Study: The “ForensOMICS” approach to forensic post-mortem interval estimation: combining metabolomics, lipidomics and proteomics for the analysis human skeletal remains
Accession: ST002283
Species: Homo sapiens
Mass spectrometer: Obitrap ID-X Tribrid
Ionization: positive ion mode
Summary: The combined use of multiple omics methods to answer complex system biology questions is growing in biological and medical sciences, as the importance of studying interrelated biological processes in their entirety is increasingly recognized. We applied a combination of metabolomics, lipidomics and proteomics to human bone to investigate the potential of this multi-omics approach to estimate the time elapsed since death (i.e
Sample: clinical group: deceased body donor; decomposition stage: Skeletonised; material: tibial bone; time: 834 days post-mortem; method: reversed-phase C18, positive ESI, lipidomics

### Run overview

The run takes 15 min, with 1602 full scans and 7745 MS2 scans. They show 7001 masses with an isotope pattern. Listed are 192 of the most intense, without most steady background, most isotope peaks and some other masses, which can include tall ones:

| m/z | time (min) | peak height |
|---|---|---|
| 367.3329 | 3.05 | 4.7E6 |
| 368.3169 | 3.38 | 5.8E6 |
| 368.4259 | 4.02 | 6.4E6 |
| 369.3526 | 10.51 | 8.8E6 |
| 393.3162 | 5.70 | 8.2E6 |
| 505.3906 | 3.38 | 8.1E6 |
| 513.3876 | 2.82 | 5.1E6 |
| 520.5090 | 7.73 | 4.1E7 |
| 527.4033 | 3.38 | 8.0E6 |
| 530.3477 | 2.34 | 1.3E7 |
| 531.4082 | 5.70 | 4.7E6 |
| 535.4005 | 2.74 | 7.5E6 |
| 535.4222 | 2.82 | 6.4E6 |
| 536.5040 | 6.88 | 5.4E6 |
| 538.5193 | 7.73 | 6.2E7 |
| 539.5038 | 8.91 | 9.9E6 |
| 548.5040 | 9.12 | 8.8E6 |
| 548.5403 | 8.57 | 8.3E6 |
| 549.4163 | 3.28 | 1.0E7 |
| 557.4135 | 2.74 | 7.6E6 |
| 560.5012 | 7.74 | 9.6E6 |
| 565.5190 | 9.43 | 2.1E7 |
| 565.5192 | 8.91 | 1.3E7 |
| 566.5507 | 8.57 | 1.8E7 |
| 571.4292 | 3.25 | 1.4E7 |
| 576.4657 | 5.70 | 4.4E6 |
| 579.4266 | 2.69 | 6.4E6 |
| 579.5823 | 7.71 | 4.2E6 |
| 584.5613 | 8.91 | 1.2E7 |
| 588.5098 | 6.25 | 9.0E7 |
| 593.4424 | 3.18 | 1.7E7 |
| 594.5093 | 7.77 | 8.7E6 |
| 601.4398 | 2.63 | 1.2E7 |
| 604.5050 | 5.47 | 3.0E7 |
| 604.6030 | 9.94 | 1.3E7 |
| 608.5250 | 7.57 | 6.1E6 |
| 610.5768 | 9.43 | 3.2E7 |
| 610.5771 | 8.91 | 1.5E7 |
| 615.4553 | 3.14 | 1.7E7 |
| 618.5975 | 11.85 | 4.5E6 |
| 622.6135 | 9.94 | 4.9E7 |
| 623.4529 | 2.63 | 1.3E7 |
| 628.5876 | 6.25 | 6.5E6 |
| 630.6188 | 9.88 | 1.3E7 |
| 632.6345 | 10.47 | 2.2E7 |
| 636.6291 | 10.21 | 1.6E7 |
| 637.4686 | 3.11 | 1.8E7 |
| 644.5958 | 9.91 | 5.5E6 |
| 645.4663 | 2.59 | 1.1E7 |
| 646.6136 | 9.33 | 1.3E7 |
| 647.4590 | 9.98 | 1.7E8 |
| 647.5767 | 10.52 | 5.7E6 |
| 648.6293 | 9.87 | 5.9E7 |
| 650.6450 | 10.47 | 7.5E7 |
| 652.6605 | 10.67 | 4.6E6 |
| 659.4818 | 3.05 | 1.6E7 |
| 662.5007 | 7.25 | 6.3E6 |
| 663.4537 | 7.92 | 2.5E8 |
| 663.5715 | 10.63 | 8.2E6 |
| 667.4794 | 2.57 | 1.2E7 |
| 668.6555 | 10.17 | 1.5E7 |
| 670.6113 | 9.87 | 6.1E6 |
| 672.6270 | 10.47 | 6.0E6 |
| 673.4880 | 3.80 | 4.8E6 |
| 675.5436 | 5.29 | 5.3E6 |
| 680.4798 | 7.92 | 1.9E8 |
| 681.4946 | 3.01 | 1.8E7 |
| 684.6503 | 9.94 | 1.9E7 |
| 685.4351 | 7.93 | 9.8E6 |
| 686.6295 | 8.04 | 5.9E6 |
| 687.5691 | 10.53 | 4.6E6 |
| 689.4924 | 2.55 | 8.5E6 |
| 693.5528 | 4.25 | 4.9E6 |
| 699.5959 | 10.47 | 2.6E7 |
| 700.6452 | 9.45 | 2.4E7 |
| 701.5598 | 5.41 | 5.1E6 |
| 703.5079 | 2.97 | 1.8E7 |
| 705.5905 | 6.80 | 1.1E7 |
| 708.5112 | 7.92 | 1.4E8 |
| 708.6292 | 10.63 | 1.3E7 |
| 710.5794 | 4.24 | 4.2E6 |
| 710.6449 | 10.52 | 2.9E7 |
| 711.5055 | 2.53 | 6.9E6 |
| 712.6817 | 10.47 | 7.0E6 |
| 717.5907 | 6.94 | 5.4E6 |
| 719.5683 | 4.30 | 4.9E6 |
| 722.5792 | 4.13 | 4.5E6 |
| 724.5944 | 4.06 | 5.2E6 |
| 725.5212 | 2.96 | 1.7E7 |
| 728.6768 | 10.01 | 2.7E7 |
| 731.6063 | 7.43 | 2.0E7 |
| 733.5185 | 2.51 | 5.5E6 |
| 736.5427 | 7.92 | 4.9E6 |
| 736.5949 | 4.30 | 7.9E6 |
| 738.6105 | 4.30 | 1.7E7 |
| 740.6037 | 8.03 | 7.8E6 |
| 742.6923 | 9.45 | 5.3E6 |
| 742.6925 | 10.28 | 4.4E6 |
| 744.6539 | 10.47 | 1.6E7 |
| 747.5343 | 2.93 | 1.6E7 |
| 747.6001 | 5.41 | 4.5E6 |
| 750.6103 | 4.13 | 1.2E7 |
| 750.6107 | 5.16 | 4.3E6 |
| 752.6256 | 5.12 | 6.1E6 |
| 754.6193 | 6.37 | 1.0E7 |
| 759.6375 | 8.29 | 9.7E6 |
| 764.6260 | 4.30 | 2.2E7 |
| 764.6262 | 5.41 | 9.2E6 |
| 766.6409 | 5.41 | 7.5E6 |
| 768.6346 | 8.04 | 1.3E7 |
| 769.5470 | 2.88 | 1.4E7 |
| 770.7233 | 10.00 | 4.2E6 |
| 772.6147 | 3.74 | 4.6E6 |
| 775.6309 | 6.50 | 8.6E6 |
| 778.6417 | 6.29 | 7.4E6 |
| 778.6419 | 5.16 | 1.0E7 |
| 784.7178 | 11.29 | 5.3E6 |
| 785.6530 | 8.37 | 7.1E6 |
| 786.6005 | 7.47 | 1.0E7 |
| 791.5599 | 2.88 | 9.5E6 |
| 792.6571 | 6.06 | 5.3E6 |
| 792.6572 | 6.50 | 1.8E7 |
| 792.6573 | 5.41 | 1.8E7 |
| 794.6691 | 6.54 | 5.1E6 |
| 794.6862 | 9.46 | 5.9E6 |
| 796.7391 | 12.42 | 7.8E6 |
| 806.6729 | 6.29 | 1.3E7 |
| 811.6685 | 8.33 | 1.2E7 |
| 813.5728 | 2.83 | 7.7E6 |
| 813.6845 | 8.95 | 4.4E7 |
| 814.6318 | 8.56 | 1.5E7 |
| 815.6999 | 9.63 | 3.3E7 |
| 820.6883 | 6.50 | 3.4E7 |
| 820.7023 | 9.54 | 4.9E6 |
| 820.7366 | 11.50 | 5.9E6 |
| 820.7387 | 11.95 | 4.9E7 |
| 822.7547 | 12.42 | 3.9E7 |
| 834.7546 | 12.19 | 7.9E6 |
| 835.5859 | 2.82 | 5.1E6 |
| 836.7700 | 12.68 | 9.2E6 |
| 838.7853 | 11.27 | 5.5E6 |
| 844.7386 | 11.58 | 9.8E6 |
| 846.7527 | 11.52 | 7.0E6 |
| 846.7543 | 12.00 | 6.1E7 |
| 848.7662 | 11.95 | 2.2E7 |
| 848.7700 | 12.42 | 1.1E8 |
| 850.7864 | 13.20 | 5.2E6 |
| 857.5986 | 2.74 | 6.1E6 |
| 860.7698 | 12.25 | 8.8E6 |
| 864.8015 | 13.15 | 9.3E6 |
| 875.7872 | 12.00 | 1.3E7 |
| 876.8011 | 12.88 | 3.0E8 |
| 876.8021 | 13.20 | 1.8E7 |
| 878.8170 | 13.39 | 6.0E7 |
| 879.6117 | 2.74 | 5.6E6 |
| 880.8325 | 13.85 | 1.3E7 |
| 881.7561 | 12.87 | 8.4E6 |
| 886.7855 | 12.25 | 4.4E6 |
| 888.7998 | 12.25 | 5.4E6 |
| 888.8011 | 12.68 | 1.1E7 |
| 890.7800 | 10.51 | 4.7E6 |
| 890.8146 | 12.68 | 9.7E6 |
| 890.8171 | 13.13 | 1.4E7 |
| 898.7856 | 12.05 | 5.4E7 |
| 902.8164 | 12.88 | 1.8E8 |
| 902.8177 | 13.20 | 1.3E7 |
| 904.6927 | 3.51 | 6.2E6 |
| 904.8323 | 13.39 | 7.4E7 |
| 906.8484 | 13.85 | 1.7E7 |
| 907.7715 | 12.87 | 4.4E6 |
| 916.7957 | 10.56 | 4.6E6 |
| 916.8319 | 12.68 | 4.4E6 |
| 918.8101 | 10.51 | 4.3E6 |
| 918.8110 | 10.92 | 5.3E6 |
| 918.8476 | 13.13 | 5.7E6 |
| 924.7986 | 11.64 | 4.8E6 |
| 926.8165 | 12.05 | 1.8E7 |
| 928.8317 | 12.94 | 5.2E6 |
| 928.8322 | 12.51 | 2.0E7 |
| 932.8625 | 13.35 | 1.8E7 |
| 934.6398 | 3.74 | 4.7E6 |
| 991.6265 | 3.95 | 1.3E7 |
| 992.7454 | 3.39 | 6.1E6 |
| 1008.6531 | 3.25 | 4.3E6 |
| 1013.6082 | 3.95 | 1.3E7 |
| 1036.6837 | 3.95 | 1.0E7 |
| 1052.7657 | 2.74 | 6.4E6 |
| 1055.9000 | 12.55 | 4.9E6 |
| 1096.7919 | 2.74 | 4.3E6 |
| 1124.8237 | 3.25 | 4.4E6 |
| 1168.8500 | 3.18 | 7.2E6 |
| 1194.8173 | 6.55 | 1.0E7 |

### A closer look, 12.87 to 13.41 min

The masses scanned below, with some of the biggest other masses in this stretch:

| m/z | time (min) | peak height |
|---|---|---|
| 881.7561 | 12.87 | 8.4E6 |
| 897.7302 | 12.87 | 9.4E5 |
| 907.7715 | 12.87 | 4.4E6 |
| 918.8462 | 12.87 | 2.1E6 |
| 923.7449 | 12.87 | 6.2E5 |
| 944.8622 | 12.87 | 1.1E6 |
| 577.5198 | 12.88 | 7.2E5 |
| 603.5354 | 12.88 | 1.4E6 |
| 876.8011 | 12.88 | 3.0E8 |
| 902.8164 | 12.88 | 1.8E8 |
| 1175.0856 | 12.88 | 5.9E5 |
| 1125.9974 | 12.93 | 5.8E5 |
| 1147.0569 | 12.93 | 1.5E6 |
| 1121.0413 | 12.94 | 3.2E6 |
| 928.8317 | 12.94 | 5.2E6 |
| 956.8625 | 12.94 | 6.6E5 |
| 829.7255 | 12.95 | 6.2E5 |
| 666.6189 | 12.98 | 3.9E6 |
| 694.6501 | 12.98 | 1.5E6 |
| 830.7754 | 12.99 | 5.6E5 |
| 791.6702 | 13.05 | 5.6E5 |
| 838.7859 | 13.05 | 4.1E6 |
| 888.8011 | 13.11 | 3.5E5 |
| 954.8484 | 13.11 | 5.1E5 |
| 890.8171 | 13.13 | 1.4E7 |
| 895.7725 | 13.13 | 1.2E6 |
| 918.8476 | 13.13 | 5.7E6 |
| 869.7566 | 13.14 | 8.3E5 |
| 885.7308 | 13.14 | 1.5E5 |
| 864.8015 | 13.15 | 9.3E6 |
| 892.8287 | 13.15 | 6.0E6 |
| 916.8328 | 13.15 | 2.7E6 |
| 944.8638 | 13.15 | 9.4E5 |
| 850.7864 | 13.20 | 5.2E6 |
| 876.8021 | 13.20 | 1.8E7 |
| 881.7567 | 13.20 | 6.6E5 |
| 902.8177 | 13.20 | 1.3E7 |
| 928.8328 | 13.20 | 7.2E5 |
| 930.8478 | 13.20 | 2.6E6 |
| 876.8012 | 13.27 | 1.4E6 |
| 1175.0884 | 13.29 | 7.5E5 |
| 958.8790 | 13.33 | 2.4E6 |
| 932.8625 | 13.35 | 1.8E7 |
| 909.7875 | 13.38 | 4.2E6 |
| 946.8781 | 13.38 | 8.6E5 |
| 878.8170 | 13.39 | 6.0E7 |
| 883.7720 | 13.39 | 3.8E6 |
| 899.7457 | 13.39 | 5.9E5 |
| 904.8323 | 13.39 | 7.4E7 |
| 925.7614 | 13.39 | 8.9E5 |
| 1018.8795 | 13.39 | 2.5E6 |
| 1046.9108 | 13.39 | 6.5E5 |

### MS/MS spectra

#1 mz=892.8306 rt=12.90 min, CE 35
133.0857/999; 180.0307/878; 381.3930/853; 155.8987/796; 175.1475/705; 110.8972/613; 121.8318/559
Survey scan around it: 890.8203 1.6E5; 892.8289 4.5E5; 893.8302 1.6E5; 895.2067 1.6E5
Composition C56H110NO6+; not identified further. A better scan would help confirm this.

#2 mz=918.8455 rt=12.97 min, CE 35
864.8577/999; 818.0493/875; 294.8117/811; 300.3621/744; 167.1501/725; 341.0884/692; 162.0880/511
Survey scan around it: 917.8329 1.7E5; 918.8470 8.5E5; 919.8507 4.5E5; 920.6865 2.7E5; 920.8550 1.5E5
Composition C58H112NO6+; not identified further. A better scan would help confirm this. Much of the strong signal is not assigned to this ion.

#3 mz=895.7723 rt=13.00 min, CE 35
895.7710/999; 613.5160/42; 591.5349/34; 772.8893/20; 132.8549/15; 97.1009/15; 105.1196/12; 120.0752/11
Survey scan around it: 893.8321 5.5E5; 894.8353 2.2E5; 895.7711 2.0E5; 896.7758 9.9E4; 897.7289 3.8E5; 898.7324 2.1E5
C56H104NaO6+; most likely C56H104O6 as [M+Na]+. No structure assigned. (p = 0.92). Likely class: Glycerolipids. A better scan would help confirm this.
Peaks: 895.7710 = C56H104NaO6+ precursor; 591.5349 = C38H71O4+; 97.1009 = C7H13+

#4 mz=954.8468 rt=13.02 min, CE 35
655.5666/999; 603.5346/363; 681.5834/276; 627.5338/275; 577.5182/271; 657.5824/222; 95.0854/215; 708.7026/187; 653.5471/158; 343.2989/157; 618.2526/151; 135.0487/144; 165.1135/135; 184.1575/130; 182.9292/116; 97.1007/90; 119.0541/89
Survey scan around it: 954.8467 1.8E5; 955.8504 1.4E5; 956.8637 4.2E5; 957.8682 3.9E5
C61H112NO6+; most likely C61H108O6 as [M+NH4]+. No structure assigned. (p = 1.00).
Peaks: 708.7026 = C49H90NO+; 681.5834 = C45H77O4+; 657.5824 = C43H77O4+; 655.5666 = C43H75O4+; 653.5471 = C43H73O4+; 627.5338 = C41H71O4+; 603.5346 = C39H71O4+; 577.5182 = C37H69O4+; 343.2989 = C24H39O+; 97.1007 = C7H13+; 95.0854 = C7H11+

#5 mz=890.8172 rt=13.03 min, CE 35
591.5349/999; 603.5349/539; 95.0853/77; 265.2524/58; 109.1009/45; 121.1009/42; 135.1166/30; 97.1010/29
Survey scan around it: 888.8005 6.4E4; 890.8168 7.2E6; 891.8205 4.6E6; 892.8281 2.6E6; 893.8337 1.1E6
Comes out with scan 3, and the two masses fit one molecule, C56H104O6, as [M+Na]+ there and [M+NH4]+ here. [M+NH4]+ of TG 53:2, C56H104O6 (rule-based lipid annotation).
Peaks: 603.5349 = C39H71O4+; 591.5349 = C38H71O4+; 265.2524 = C18H33O+; 121.1009 = C9H13+; 109.1009 = C8H13+; 95.0853 = C7H11+

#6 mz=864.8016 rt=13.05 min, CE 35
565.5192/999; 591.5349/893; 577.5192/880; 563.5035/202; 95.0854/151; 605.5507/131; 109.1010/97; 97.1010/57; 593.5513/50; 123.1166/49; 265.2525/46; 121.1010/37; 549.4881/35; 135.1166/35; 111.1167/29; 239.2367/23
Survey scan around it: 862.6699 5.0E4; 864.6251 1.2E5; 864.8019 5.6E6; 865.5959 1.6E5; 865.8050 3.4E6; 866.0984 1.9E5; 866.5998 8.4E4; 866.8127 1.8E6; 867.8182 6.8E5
Level 3: TG 51:1 | C54H102O6 | [M+NH4]+.
Peaks: 605.5507 = C39H73O4+; 593.5513 = C38H73O4+; 591.5349 = C38H71O4+; 577.5192 = C37H69O4+; 565.5192 = C36H69O4+; 563.5035 = C36H67O4+; 265.2525 = C18H33O+; 123.1166 = C9H15+; 109.1010 = C8H13+; 97.1010 = C7H13+; 95.0854 = C7H11+

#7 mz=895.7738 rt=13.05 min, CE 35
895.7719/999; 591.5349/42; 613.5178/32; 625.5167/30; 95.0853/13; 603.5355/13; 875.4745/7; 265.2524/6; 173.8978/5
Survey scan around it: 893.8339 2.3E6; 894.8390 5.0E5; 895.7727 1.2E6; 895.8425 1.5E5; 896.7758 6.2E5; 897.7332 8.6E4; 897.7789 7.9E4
Comes out with scan 5, and together they fit one molecule, C56H104O6, as [M+NH4]+ there and [M+Na]+ here. So this ion is probably C56H104NaO6+.
Peaks: 895.7719 = C56H104NaO6+ precursor; 625.5167 = C39H70NaO4+; 603.5355 = C39H71O4+; 591.5349 = C38H71O4+; 265.2524 = C18H33O+; 95.0853 = C7H11+

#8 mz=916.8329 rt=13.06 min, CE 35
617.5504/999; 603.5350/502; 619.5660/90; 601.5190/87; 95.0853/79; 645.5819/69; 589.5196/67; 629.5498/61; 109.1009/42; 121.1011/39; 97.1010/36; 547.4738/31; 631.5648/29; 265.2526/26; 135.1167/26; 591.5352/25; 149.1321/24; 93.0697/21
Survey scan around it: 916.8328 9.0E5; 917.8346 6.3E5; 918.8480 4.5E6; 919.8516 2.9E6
Level 3: TG 55:3 | C58H106O6 | [M+NH4]+.
Peaks: 645.5819 = C42H77O4+; 629.5498 = C41H73O4+; 619.5660 = C40H75O4+; 617.5504 = C40H73O4+; 603.5350 = C39H71O4+; 601.5190 = C39H69O4+; 589.5196 = C38H69O4+; 109.1009 = C8H13+; 95.0853 = C7H11+

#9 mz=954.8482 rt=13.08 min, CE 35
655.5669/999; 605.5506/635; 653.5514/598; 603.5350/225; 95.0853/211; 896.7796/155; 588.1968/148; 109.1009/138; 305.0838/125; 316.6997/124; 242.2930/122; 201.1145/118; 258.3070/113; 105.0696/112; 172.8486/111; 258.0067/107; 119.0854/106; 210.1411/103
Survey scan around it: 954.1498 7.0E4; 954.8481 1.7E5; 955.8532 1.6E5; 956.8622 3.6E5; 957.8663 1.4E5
C61H112NO6+; most likely C61H108O6 as [M+NH4]+. No structure assigned. (p = 0.98). Likely class: Glycerolipids.
Peaks: 896.7796 = C58H104O6+•; 655.5669 = C43H75O4+; 653.5514 = C43H73O4+; 605.5506 = C39H73O4+; 603.5350 = C39H71O4+; 201.1145 = C13H15NO+•; 119.0854 = C9H11+; 109.1009 = C8H13+; 105.0696 = C8H9+; 95.0853 = C7H11+

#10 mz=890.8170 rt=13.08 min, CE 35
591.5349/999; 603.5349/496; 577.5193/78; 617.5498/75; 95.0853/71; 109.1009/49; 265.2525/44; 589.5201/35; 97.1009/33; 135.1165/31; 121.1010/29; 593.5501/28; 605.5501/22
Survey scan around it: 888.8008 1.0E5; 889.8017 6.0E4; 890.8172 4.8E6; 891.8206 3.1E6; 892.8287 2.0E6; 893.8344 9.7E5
Appears at about the same time as scan 3, and the two masses fit one molecule, C56H104O6, as [M+Na]+ there and [M+NH4]+ here. triacylglycerol; TG 53:2; C56H104O6; [M+NH4]+.
Peaks: 617.5498 = C40H73O4+; 603.5349 = C39H71O4+; 591.5349 = C38H71O4+; 577.5193 = C37H69O4+; 265.2525 = C18H33O+; 109.1009 = C8H13+; 95.0853 = C7H11+

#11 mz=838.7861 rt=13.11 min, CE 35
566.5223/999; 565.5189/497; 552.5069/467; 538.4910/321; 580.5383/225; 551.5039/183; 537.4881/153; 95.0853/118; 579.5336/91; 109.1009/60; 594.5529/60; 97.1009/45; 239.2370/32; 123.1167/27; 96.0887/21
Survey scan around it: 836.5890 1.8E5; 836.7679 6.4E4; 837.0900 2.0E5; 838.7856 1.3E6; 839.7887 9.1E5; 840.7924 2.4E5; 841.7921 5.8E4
Lipid: TG 49:0 (C52H100O6, [M+NH4]+).
Peaks: 579.5336 = C37H71O4+; 565.5189 = C36H69O4+; 551.5039 = C35H67O4+; 537.4881 = C34H65O4+; 109.1009 = C8H13+; 97.1009 = C7H13+; 95.0853 = C7H11+

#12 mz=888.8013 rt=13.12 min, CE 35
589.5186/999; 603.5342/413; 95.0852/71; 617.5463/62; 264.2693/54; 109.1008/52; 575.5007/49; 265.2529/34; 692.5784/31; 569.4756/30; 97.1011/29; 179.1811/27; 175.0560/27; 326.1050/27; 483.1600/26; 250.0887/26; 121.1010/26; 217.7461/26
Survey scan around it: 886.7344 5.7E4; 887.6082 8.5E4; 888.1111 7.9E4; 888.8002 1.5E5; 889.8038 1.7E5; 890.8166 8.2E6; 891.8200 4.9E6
Ion formula probably C56H106NO6+.
Peaks: 603.5342 = C39H71O4+; 589.5186 = C38H69O4+; 575.5007 = C37H67O4+; 264.2693 = C18H34N+; 109.1008 = C8H13+; 95.0852 = C7H11+

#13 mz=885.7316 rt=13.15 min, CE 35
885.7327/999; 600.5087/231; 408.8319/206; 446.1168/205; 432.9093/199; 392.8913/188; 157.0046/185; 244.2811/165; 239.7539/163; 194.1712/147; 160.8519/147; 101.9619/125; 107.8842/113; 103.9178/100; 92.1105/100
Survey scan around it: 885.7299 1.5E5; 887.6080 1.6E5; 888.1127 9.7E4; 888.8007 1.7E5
Elutes with scan 6, and the two masses fit one molecule, C54H102O6, as [M+NH4]+ there and [M+K]+ here. So this ion is probably C54H102KO6+.

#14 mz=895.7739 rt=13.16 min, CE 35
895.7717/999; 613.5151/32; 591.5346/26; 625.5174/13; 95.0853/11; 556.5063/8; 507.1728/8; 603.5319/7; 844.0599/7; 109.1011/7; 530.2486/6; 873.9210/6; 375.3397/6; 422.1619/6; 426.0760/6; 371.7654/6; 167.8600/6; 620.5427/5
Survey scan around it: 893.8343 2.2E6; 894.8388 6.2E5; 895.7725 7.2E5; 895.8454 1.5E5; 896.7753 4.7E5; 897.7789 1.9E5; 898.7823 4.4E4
Appears at about the same time as scan 5, and together they fit one molecule, C56H104O6, as [M+NH4]+ there and [M+Na]+ here. That would make the ion C56H104NaO6+.
Peaks: 895.7717 = C56H104NaO6+ precursor; 625.5174 = C39H70NaO4+; 613.5151 = C38H70NaO4+; 591.5346 = C38H71O4+; 109.1011 = C8H13+; 95.0853 = C7H11+

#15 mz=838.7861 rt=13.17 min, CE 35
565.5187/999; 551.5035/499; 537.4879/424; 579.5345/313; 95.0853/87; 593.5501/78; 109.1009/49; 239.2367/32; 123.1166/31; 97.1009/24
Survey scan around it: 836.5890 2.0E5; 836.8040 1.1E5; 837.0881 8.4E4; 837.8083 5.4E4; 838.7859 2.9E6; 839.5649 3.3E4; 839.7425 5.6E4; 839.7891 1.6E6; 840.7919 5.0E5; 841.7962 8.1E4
triacylglycerol; TG 49:0; C52H100O6; [M+NH4]+.
Peaks: 593.5501 = C38H73O4+; 579.5345 = C37H71O4+; 565.5187 = C36H69O4+; 551.5035 = C35H67O4+; 537.4879 = C34H65O4+; 109.1009 = C8H13+; 95.0853 = C7H11+

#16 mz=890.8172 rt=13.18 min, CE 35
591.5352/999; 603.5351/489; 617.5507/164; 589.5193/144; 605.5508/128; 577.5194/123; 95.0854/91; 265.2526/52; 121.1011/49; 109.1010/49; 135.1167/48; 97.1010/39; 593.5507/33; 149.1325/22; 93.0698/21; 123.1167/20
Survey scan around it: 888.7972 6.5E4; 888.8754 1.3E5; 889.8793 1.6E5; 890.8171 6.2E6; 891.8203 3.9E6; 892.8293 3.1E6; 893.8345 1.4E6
Elutes with scan 3, and the two masses fit one molecule, C56H104O6, as [M+Na]+ there and [M+NH4]+ here. Lipid: TG 53:2 (C56H104O6, [M+NH4]+).
Peaks: 617.5507 = C40H73O4+; 605.5508 = C39H73O4+; 603.5351 = C39H71O4+; 591.5352 = C38H71O4+; 589.5193 = C38H69O4+; 577.5194 = C37H69O4+; 265.2526 = C18H33O+; 135.1167 = C10H15+; 121.1011 = C9H13+; 109.1010 = C8H13+; 95.0854 = C7H11+

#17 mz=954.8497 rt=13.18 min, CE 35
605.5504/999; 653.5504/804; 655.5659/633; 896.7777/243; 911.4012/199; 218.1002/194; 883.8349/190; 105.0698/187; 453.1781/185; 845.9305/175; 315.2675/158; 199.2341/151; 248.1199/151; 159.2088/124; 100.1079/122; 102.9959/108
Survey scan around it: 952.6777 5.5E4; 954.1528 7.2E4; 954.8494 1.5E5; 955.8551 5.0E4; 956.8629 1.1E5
C61H112NO6+; most likely C61H108O6 as [M+NH4]+. No structure assigned. (p = 1.00). Likely class: Glycerolipids.
Peaks: 896.7777 = C58H104O6+•; 883.8349 = C58H109NO4+•; 655.5659 = C43H75O4+; 653.5504 = C43H73O4+; 605.5504 = C39H73O4+; 315.2675 = C22H35O+; 248.1199 = C18H16O+•; 105.0698 = C8H9+

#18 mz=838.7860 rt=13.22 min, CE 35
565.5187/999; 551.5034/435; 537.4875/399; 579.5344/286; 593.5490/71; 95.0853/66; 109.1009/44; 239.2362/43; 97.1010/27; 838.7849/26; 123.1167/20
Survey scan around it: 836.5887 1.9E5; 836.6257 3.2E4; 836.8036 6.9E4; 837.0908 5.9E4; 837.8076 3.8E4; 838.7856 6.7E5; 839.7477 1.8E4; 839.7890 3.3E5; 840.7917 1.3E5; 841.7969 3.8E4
triacylglycerol; TG 49:0; C52H100O6; [M+NH4]+.
Peaks: 838.7849 = C52H104NO6+ precursor; 593.5490 = C38H73O4+; 579.5344 = C37H71O4+; 565.5187 = C36H69O4+; 551.5034 = C35H67O4+; 537.4875 = C34H65O4+; 239.2362 = C16H31O+; 109.1009 = C8H13+; 95.0853 = C7H11+

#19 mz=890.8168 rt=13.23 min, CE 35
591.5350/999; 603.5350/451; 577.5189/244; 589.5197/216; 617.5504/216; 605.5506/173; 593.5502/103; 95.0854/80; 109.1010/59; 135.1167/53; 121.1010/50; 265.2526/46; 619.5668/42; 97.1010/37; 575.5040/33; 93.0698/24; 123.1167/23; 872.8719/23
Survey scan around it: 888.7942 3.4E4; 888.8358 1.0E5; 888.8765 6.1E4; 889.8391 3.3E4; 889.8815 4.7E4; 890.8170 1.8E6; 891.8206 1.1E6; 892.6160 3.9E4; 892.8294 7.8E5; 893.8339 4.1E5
This mass peaks at the same time as that of scan 3, and the two masses fit one molecule, C56H104O6, as [M+Na]+ there and [M+NH4]+ here. Level 3: TG 53:2 | C56H104O6 | [M+NH4]+. Sum composition; the individual chains are not resolved.
Peaks: 619.5668 = C40H75O4+; 617.5504 = C40H73O4+; 605.5506 = C39H73O4+; 603.5350 = C39H71O4+; 593.5502 = C38H73O4+; 591.5350 = C38H71O4+; 589.5197 = C38H69O4+; 577.5189 = C37H69O4+; 265.2526 = C18H33O+; 135.1167 = C10H15+; 121.1010 = C9H13+; 109.1010 = C8H13+; 95.0854 = C7H11+

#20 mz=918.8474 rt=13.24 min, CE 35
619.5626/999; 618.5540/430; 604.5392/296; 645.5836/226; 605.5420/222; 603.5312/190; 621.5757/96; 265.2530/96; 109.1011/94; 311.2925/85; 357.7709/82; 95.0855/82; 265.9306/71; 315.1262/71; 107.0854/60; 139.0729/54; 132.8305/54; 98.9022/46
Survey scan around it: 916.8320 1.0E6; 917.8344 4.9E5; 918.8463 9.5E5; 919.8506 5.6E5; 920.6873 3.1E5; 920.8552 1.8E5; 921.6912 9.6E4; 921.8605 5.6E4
Level 3: TG 55:2 | C58H108O6 | [M+NH4]+.
Peaks: 619.5626 = C40H75O4+; 604.5392 = C39H72O4+•; 265.2530 = C18H33O+; 109.1011 = C8H13+; 107.0854 = C8H11+; 95.0855 = C7H11+

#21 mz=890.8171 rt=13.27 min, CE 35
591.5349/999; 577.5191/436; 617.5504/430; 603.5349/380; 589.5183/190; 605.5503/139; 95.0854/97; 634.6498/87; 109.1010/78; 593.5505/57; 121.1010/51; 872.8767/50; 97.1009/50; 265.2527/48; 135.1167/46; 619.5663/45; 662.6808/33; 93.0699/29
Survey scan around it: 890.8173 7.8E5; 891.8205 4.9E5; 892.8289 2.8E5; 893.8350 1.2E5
This mass peaks at the same time as that of scan 3, and together they fit one molecule, C56H104O6, as [M+Na]+ there and [M+NH4]+ here. triacylglycerol; TG 53:2; C56H104O6; [M+NH4]+. Only the total of carbons and double bonds is known.
Peaks: 634.6498 = C42H84NO2+; 619.5663 = C40H75O4+; 617.5504 = C40H73O4+; 605.5503 = C39H73O4+; 603.5349 = C39H71O4+; 593.5505 = C38H73O4+; 591.5349 = C38H71O4+; 589.5183 = C38H69O4+; 577.5191 = C37H69O4+; 265.2527 = C18H33O+; 135.1167 = C10H15+; 121.1010 = C9H13+; 109.1010 = C8H13+; 97.1009 = C7H13+; 95.0854 = C7H11+

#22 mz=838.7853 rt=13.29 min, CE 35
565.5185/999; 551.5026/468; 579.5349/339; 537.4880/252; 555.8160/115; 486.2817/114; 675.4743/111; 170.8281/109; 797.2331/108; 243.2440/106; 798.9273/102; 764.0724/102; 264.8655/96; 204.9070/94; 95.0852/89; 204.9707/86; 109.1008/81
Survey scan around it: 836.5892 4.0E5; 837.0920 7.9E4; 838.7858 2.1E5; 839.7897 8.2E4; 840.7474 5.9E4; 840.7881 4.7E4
Level 3: TG 49:0 | C52H100O6 | [M+NH4]+. Only the total of carbons and double bonds is known.
Peaks: 579.5349 = C37H71O4+; 565.5185 = C36H69O4+; 551.5026 = C35H67O4+; 537.4880 = C34H65O4+; 109.1008 = C8H13+; 95.0852 = C7H11+

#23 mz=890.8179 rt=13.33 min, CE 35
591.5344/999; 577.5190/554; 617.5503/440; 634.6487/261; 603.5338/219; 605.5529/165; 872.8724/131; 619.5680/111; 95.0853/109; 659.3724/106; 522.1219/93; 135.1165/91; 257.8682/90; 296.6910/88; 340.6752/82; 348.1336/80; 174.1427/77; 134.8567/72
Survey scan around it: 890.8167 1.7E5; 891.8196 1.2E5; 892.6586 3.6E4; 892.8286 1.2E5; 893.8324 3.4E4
This mass peaks at the same time as that of scan 3, and the two masses fit one molecule, C56H104O6, as [M+Na]+ there and [M+NH4]+ here. That would make the ion C56H108NO6+.
Peaks: 634.6487 = C42H84NO2+; 617.5503 = C40H73O4+; 603.5338 = C39H71O4+; 591.5344 = C38H71O4+; 577.5190 = C37H69O4+; 135.1165 = C10H15+; 95.0853 = C7H11+

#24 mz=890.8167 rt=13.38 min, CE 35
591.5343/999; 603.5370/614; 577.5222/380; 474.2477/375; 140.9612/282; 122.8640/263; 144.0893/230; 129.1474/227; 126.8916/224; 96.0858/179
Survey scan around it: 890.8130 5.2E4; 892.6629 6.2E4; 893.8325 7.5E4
This mass peaks at the same time as that of scan 3, and together they fit one molecule, C56H104O6, as [M+Na]+ there and [M+NH4]+ here. triacylglycerol; TG 53:2; C56H104O6; [M+NH4]+.
Peaks: 591.5343 = C38H71O4+

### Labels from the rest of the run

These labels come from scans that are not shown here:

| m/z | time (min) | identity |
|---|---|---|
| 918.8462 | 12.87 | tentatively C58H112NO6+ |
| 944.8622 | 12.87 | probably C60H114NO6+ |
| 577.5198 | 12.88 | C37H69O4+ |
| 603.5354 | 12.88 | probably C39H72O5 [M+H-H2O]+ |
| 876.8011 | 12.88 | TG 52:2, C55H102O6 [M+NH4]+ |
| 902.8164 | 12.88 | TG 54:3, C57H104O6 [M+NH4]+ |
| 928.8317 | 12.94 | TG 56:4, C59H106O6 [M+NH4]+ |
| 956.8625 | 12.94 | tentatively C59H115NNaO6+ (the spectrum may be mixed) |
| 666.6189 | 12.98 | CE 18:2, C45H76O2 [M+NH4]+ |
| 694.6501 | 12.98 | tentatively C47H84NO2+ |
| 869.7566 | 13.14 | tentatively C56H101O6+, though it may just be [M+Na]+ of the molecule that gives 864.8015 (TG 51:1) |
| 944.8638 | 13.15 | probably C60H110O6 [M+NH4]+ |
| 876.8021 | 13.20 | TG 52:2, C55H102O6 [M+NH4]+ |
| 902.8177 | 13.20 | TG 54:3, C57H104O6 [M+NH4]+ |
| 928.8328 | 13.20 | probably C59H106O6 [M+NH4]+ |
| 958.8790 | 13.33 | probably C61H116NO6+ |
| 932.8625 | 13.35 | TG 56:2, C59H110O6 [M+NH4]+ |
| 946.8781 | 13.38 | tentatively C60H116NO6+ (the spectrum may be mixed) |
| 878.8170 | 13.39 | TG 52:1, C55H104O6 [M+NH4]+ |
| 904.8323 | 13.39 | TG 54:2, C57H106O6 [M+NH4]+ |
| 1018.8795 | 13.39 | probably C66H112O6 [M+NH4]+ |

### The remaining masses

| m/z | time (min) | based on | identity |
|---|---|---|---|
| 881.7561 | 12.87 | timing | probably [M+Na]+ of the molecule that gives 876.8011 (TG 52:2) |
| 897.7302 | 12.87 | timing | probably [M+K]+ of the molecule that gives 876.8011 (TG 52:2) |
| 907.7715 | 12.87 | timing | probably [M+Na]+ of the molecule that gives 902.8164 (TG 54:3) |
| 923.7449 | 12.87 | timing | probably [M+K]+ of the molecule that gives 902.8164 (TG 54:3) |
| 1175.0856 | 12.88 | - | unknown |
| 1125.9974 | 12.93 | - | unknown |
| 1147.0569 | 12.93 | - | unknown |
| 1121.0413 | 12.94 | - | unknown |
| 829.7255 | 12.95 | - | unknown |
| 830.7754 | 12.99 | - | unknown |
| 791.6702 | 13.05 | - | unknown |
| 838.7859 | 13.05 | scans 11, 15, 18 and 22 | TG 49:0, C52H100O6 [M+NH4]+ |
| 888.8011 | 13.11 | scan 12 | tentatively C56H106NO6+ |
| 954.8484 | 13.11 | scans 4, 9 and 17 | probably C61H108O6 [M+NH4]+ |
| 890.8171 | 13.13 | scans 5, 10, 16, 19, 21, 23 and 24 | TG 53:2, C56H104O6 [M+NH4]+ |
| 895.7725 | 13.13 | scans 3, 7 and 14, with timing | probably [M+Na]+ of the molecule that gives 890.8171 (TG 53:2) |
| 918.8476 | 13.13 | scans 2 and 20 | TG 55:2, C58H108O6 [M+NH4]+ |
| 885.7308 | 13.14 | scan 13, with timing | probably [M+K]+ of the molecule that gives 864.8015 (TG 51:1) |
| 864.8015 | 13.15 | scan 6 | TG 51:1, C54H102O6 [M+NH4]+ |
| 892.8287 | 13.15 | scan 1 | probably C56H110NO6+ |
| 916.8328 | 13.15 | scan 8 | TG 55:3, C58H106O6 [M+NH4]+ |
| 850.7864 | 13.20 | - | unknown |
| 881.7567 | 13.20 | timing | probably [M+Na]+ of the molecule that gives 876.8021 (TG 52:2) |
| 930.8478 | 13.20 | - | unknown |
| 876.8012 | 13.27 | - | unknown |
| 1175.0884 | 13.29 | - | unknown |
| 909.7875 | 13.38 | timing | probably [M+Na]+ of the molecule that gives 904.8323 (TG 54:2) |
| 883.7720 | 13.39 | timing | probably [M+Na]+ of the molecule that gives 878.8170 (TG 52:1) |
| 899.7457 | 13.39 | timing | probably [M+K]+ of the molecule that gives 878.8170 (TG 52:1) |
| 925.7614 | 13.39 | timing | probably [M+K]+ of the molecule that gives 904.8323 (TG 54:2) |
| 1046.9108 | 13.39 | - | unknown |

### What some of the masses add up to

- At 12.88 min, 3 masses probably come from one molecule, TG 52:2 (C55H102O6): 876.8011 [M+NH4]+, 881.7561 [M+Na]+ and 897.7302 [M+K]+.
- At 12.88 min, 3 masses probably come from one molecule, TG 54:3 (C57H104O6): 902.8164 [M+NH4]+, 907.7715 [M+Na]+ and 923.7449 [M+K]+.
- At 13.13 min, 2 masses probably come from one molecule, TG 53:2 (C56H104O6): 890.8171 [M+NH4]+ and 895.7725 [M+Na]+.
- At 13.15 min, 2 masses probably come from one molecule, TG 51:1 (C54H102O6): 864.8015 [M+NH4]+ and 885.7308 [M+K]+.
- At 13.20 min, 2 masses probably come from one molecule, TG 52:2 (C55H102O6): 876.8021 [M+NH4]+ and 881.7567 [M+Na]+.
- At 13.39 min, 3 masses probably come from one molecule, TG 54:2 (C57H106O6): 904.8323 [M+NH4]+, 909.7875 [M+Na]+ and 925.7614 [M+K]+.
- At 13.39 min, 3 masses probably come from one molecule, TG 52:1 (C55H104O6): 878.8170 [M+NH4]+, 883.7720 [M+Na]+ and 899.7457 [M+K]+.